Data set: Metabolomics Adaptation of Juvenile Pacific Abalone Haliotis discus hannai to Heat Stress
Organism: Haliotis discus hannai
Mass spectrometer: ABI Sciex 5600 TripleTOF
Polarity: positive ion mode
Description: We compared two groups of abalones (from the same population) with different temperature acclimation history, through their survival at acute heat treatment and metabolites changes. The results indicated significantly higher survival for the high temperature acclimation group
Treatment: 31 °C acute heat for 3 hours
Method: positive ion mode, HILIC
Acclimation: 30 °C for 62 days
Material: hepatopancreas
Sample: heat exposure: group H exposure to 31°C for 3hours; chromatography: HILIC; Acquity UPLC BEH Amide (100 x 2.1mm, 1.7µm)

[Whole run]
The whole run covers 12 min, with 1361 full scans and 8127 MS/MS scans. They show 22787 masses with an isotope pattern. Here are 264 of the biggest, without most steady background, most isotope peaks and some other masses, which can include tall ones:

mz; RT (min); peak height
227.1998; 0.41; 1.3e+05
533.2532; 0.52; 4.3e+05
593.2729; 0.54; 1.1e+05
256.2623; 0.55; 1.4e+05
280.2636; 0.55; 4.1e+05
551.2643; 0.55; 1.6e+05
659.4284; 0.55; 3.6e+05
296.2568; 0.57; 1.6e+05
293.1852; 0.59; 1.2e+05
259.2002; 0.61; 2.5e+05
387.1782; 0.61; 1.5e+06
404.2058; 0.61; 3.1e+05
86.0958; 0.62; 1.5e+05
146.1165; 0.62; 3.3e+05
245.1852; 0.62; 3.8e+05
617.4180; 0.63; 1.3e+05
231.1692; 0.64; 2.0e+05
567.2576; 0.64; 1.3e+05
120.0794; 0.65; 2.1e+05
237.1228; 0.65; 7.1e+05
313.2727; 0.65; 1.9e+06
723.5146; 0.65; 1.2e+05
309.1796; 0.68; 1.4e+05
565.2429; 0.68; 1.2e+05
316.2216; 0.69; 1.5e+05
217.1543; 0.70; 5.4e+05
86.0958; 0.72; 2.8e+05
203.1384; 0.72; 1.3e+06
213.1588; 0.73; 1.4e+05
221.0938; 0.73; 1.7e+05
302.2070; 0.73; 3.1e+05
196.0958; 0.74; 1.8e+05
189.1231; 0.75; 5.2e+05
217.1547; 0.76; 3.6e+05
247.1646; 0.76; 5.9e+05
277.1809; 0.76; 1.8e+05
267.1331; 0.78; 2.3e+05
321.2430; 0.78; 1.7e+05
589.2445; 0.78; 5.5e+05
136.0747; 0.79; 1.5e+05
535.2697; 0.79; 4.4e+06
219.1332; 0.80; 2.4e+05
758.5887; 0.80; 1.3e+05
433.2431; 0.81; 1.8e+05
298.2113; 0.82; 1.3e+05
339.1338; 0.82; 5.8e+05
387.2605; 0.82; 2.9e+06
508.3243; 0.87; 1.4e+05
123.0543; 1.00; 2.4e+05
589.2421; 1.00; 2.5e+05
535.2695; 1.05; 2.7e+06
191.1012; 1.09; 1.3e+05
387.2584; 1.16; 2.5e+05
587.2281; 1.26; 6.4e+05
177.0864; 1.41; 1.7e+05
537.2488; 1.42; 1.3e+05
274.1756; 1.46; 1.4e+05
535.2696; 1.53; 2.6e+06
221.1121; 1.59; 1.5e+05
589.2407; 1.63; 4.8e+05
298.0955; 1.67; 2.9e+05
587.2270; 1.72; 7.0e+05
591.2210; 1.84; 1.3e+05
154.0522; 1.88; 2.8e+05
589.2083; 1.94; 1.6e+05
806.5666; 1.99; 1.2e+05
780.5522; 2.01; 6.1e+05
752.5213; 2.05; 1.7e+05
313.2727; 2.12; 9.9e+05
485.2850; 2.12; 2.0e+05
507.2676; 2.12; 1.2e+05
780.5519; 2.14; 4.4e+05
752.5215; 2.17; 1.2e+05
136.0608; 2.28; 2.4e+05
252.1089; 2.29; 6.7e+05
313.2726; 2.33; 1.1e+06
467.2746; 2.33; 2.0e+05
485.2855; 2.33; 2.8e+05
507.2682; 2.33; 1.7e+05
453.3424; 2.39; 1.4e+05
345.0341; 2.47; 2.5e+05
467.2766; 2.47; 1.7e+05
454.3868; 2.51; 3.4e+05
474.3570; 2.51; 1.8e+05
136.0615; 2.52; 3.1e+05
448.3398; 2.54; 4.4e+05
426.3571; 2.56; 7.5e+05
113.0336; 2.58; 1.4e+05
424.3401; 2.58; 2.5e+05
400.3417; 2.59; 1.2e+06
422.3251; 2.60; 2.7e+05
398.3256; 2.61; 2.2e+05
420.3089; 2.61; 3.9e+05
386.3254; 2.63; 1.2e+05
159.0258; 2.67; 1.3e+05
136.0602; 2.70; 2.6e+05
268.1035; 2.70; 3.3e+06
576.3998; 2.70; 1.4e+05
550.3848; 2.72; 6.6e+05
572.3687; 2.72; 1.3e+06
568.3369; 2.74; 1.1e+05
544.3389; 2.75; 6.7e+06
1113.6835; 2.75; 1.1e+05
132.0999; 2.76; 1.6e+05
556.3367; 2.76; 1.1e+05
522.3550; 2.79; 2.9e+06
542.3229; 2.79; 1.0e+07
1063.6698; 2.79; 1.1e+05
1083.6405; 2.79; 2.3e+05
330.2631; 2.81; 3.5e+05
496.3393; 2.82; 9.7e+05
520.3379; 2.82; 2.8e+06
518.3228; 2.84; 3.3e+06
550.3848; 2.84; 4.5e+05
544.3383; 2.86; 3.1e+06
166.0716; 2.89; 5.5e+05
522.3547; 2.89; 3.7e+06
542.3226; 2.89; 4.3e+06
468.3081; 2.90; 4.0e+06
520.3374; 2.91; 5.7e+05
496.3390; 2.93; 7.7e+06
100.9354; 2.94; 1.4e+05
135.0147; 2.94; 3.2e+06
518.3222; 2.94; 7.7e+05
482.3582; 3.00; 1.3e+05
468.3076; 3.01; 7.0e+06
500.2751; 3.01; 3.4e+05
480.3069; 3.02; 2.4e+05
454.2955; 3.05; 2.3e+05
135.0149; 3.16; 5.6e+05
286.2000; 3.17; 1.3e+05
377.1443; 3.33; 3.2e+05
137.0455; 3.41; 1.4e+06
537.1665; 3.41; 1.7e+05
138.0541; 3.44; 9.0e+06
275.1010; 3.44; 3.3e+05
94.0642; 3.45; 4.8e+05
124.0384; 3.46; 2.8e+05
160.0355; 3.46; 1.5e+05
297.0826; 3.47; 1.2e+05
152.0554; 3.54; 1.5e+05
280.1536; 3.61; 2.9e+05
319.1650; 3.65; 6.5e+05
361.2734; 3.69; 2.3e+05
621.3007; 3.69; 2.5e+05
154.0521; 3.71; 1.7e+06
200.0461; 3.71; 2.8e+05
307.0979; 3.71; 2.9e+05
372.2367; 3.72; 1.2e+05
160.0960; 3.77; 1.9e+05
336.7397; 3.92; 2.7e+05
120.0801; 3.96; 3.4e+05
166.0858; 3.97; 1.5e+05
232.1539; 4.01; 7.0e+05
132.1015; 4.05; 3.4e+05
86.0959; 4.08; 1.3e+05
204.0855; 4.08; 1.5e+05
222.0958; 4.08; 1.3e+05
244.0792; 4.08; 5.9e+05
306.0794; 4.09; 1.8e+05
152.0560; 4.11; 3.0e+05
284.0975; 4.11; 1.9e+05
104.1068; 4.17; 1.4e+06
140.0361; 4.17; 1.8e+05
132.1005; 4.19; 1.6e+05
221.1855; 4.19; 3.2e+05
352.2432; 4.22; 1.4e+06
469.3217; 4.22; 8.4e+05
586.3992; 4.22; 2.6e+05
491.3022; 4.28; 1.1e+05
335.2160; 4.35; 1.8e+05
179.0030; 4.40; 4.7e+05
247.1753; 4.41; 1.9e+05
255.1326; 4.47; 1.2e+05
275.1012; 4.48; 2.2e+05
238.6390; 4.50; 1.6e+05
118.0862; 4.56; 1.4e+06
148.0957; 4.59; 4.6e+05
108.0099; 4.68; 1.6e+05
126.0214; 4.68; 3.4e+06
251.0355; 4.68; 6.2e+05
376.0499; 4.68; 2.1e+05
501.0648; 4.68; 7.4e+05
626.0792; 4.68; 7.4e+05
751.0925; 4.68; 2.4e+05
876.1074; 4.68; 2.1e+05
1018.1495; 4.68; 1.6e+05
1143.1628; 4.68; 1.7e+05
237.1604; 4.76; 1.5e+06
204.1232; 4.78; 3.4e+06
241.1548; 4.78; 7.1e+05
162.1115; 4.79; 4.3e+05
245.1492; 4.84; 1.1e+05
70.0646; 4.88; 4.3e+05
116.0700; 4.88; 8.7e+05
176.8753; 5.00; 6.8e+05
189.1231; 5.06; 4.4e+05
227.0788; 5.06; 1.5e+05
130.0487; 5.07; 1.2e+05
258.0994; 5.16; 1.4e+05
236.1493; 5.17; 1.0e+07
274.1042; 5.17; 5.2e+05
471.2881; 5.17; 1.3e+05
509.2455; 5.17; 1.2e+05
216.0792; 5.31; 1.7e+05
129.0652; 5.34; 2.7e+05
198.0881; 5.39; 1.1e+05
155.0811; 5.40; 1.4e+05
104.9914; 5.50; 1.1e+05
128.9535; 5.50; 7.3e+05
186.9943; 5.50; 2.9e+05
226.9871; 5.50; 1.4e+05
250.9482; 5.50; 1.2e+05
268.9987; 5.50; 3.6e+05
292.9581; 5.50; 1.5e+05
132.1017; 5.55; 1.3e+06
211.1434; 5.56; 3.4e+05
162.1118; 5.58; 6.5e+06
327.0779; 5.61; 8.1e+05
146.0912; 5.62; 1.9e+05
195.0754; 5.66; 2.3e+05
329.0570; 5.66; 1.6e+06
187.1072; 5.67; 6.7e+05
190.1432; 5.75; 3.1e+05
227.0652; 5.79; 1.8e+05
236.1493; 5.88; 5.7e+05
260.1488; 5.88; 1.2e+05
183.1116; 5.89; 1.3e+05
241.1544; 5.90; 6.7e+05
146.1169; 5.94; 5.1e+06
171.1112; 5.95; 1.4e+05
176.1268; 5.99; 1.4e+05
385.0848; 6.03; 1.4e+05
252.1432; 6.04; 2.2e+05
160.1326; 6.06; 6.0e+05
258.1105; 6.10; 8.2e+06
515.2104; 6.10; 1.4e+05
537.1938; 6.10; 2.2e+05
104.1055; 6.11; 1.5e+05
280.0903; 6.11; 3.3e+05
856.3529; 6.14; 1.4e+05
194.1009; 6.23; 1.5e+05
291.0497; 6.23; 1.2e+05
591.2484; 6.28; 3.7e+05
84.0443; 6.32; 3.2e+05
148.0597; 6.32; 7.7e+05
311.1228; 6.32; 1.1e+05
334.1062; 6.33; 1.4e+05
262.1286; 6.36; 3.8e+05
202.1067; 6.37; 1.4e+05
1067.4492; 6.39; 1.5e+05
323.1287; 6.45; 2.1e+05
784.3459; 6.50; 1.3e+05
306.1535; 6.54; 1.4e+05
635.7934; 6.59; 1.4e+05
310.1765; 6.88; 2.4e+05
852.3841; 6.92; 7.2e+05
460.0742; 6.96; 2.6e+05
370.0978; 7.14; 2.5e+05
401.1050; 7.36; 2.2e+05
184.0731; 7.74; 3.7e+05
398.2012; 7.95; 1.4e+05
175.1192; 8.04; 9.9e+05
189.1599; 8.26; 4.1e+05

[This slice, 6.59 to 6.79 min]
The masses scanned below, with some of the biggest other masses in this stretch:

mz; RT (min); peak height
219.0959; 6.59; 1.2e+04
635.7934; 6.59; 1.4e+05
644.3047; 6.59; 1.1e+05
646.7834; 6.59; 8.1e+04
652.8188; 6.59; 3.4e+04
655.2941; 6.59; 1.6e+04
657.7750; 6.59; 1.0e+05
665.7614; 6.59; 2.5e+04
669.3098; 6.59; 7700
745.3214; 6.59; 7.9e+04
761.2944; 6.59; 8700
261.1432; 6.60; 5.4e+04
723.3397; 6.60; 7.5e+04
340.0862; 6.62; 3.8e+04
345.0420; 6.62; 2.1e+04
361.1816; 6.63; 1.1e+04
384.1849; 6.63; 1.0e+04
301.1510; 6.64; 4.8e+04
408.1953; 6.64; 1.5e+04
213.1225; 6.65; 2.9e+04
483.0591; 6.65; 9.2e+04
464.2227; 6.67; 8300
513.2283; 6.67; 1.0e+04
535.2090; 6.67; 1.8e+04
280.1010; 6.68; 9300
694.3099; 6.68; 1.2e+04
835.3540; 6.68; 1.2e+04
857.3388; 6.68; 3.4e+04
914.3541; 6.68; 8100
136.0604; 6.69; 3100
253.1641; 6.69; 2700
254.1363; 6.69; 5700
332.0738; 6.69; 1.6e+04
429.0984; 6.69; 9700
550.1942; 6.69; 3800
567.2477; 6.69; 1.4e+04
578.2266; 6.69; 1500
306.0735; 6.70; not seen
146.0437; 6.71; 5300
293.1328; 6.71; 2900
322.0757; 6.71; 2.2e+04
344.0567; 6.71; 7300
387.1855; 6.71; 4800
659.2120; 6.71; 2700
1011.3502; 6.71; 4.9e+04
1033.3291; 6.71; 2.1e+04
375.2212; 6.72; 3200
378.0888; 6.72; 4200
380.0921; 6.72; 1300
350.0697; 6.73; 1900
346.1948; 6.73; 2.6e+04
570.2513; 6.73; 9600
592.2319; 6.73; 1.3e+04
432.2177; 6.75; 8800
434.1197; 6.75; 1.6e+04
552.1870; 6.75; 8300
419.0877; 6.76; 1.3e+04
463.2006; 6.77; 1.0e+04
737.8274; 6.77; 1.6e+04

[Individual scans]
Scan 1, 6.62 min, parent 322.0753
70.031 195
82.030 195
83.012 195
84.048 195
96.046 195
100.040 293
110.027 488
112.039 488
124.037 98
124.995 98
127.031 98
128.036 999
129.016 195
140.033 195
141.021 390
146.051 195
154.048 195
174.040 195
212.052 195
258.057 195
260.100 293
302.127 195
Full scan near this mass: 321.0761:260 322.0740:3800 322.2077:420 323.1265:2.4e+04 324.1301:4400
Small ions: 100.040 C4H6NO2+, 82.030 C4H4NO+.

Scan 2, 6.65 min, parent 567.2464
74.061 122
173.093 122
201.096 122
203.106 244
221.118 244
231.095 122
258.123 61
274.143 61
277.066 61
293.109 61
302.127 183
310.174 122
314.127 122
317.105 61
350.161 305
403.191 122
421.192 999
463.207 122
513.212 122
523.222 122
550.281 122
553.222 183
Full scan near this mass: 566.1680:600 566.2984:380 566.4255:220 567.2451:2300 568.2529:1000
Mass differences fit C6H10O4 to 421.192. Small ions: 74.061 C3H8NO+.

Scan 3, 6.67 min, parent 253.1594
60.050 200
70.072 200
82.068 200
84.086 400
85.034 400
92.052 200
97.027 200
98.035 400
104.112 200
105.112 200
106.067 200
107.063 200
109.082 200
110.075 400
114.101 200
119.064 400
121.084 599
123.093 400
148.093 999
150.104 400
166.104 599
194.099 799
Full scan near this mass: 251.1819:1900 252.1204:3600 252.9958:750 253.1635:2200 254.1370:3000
Unknown.

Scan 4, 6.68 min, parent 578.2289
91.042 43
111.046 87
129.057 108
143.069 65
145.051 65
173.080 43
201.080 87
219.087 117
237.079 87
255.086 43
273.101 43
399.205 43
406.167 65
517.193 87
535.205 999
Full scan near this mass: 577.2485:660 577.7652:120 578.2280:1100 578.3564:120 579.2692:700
Small ions: 111.046 C6H7O2+.

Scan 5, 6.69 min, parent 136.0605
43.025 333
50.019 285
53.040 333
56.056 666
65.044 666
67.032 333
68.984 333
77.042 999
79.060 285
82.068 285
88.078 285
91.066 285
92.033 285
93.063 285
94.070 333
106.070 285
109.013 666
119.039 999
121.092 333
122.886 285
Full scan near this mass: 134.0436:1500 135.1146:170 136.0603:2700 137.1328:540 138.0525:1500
Best ion formula, uncertain: C5H6N5+. This spectrum alone may not be enough to confirm it. Some main peaks are unassigned, so the spectrum may be mixed.

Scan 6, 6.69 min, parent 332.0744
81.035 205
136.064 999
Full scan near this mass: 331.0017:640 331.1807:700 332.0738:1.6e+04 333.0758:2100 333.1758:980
Likely Deoxyadenosine monophosphate, Nc1ncnc2c1ncn2C1CC(O)C(COP(=O)(O)O)O1 (C10H14N5O6P, [M+H]+). Estimated probability 0.73.
Candidates for C10H14N5O6P [M+H]+, with the chance of each: Deoxyadenosine monophosphate, Nc1ncnc2c1ncn2C1CC(O)C(COP(=O)(O)O)O1: 0.73 | something else: 0.27

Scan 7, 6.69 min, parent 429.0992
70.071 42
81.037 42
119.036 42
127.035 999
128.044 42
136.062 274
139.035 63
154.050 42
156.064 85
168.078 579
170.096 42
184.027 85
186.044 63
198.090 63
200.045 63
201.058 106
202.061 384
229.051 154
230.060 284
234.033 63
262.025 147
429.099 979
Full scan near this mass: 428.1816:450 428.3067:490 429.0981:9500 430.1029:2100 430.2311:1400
Ranked ion formulas (unconfirmed): C12H22N4O11P+, score 0.20; C19H17N4O8+, score 0.12.

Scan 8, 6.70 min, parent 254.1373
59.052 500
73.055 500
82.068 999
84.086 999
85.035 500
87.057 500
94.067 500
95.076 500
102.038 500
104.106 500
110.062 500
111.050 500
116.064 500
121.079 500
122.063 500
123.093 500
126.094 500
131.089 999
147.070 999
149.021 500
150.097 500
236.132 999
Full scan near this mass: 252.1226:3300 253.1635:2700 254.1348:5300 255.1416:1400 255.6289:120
Best ion formula, uncertain: C13H20NO4+. This spectrum alone may not be enough to confirm it.

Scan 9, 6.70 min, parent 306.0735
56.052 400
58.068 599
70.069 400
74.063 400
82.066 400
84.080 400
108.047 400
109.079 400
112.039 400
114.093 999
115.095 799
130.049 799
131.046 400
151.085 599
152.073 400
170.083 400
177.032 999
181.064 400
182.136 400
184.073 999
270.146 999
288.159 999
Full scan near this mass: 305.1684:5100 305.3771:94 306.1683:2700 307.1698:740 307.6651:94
Mass differences fit C5H7NO3 to 177.032. Small ions: 114.093 C6H12NO+, 84.080 C5H10N+. Commonly read as 84.080 (lysine or pipecolate immonium), though other structures fit.

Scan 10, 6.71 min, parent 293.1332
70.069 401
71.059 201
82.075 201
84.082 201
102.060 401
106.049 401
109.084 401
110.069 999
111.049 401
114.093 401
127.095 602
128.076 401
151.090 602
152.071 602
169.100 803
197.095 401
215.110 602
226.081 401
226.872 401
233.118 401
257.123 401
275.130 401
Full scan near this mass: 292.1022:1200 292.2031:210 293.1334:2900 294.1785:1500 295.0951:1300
Small ions: 114.093 C6H12NO+, 106.049 C3H8NO3+, 84.082 C5H10N+. Commonly read as 84.082 (lysine or pipecolate immonium), though other structures fit.

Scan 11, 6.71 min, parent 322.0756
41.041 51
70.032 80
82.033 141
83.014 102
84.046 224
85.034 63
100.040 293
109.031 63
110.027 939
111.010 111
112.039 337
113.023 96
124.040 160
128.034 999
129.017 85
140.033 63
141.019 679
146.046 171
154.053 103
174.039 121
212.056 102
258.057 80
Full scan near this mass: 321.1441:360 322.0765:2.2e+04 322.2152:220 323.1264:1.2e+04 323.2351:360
Mass differences fit C6H8O6 to 146.046. Small ions: 100.040 C4H6NO2+, 84.046 C4H6NO+, 83.014 C4H3O2+. Commonly read as 84.046 (glutamate or glutamine fragment), though other structures fit.

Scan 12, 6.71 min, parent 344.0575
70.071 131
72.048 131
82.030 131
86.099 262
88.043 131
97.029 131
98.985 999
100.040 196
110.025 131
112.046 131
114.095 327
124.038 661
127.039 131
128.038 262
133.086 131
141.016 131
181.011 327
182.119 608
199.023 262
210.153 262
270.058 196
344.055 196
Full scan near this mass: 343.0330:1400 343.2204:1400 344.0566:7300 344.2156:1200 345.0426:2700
Mass differences fit C2H2O3 to 270.058. Small ions: 110.025 C5H4NO2+, 100.040 C4H6NO2+, 86.099 C5H12N+, 82.030 C4H4NO+. Commonly read as 86.099 (leucine or isoleucine immonium), though other structures fit.

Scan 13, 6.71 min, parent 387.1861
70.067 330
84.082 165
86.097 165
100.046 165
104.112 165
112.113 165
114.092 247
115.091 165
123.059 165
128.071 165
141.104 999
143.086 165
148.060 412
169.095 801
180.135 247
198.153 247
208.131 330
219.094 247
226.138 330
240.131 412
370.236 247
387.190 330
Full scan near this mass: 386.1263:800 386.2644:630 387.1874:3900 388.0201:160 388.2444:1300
Small ions: 112.113 C7H14N+, 86.097 C5H12N+, 84.082 C5H10N+, 70.067 C4H8N+. Commonly read as 86.097 (leucine or isoleucine immonium), 84.082 (lysine or pipecolate immonium), 70.067 (proline immonium), though other structures fit.

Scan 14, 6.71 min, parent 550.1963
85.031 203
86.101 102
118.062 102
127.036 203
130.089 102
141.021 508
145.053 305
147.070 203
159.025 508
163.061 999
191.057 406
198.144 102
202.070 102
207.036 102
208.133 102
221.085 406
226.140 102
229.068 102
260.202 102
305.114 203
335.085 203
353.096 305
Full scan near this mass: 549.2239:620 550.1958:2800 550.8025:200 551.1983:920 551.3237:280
Fragment formulas: 353.096 C9H21O14+, 191.057 C7H11O6+, 163.061 C6H11O5+, 141.021 C6H5O4+. Best ion formula, uncertain: C19H36NO17+. Estimated probability 0.59. Likely class: Organooxygen compounds.

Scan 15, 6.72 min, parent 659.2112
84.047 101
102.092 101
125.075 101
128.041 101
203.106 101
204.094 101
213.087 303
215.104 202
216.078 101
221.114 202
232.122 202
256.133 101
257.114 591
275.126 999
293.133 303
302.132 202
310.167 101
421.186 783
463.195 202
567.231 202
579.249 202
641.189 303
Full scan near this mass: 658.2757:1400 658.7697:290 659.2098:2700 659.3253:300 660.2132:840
Mass differences fit HPO3 to 579.249.

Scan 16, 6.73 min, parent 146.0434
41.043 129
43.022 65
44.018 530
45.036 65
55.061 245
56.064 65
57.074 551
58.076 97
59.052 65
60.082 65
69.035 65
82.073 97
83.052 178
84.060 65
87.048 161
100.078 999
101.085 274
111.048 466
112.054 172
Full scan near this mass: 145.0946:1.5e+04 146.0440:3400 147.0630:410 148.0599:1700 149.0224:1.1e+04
Small ions: 69.035 C4H5O+.

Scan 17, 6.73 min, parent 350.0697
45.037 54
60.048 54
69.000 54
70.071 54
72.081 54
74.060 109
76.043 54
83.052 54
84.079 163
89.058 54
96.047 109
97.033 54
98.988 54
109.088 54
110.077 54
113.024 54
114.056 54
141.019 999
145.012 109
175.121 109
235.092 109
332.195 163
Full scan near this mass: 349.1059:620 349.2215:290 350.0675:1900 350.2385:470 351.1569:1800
Small ions: 114.056 C5H8NO2+, 113.024 C5H5O3+, 74.060 C3H8NO+, 72.081 C4H10N+.

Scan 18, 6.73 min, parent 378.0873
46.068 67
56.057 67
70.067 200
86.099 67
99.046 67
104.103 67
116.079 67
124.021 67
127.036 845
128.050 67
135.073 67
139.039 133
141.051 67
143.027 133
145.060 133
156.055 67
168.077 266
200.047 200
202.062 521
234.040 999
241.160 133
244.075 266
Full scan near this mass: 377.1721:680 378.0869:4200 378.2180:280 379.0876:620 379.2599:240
Small ions: 99.046 C5H7O2+, 70.067 C4H8N+. Commonly read as 70.067 (proline immonium), though other structures fit.

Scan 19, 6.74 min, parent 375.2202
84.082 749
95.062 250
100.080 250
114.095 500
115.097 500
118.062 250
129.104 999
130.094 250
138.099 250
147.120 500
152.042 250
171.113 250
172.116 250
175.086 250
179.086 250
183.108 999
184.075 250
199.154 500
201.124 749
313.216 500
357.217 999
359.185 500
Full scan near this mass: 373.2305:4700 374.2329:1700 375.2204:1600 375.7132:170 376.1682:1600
Mass differences fit H2O to 357.217. Small ions: 95.062 C5H7N2+, 84.082 C5H10N+. Commonly read as 84.082 (lysine or pipecolate immonium), though other structures fit.

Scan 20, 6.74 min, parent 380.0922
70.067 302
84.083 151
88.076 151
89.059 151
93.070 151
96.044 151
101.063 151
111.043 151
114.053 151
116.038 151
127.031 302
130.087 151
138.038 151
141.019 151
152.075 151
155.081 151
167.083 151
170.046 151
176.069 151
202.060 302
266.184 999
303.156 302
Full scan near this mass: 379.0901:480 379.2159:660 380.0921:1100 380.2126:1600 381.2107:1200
Small ions: 89.059 C4H9O2+, 88.076 C4H10NO+, 84.083 C5H10N+, 70.067 C4H8N+. Commonly read as 89.059 (polyethylene glycol unit), 84.083 (lysine or pipecolate immonium), 70.067 (proline immonium), though other structures fit. The spectrum may be mixed.

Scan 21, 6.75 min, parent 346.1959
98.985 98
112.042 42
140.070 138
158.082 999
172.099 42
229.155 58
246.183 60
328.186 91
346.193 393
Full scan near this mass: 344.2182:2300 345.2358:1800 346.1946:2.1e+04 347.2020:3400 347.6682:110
Fragments: 246.183 C11H24N3O3+, 229.155 C11H21N2O3+, 172.099 C8H14NO3+, 158.082 C7H12NO3+. C15H28N3O6+; most likely C15H27N3O6 as [M+H]+. No structure assigned. Estimated probability 0.96. Likely class: Carboxylic acids and derivatives.
Candidates for C15H27N3O6 [M+H]+, with the chance of each: O=C(O)CCC(=O)NCCCCNCCCNC(=O)CCC(=O)O (in silico): 0.22 | something else: 0.78

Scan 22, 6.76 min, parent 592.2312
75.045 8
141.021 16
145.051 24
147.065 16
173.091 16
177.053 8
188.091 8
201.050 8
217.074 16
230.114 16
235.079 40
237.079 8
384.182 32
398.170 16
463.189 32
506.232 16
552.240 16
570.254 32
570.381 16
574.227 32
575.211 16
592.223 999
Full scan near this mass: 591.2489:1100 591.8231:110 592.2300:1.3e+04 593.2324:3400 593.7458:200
Mass differences fit NH3 to 575.211, H2O to 574.227. Small ions: 75.045 C3H7O2+.

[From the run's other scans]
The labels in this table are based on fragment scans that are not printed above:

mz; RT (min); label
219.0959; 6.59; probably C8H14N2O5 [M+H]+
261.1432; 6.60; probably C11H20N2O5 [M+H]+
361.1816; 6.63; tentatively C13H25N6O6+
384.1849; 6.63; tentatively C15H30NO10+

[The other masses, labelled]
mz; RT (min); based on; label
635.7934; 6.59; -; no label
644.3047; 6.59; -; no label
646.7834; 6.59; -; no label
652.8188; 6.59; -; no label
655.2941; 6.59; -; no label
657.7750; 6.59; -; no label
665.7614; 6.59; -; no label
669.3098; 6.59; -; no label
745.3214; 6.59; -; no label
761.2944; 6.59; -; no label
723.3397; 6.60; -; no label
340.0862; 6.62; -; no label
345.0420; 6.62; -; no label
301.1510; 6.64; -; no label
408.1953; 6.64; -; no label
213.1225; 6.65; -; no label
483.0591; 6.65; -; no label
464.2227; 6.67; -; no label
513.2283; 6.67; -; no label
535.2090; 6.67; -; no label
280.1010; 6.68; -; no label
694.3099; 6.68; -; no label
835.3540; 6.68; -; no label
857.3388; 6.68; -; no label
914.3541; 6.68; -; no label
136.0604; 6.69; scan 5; tentatively C5H6N5+ (the spectrum may be mixed)
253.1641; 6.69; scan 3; no label
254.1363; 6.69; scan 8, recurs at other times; tentatively C13H20NO4+ (perhaps background, or a peak's tail)
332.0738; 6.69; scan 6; likely Deoxyadenosine monophosphate, C10H14N5O6P [M+H]+
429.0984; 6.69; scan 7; no label
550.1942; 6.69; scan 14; tentatively C19H36NO17+
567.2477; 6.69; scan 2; no label
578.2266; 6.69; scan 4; no label
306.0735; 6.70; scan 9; no label
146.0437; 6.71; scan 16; no label
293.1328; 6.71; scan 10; no label
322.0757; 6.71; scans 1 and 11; no label
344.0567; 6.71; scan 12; no label
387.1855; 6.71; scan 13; no label
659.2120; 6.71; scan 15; no label
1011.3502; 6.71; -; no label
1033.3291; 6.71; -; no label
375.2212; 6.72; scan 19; no label
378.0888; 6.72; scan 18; no label
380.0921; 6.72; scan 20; no label
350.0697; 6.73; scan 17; no label
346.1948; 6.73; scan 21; probably C15H27N3O6 [M+H]+
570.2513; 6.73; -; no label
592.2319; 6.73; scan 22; no label
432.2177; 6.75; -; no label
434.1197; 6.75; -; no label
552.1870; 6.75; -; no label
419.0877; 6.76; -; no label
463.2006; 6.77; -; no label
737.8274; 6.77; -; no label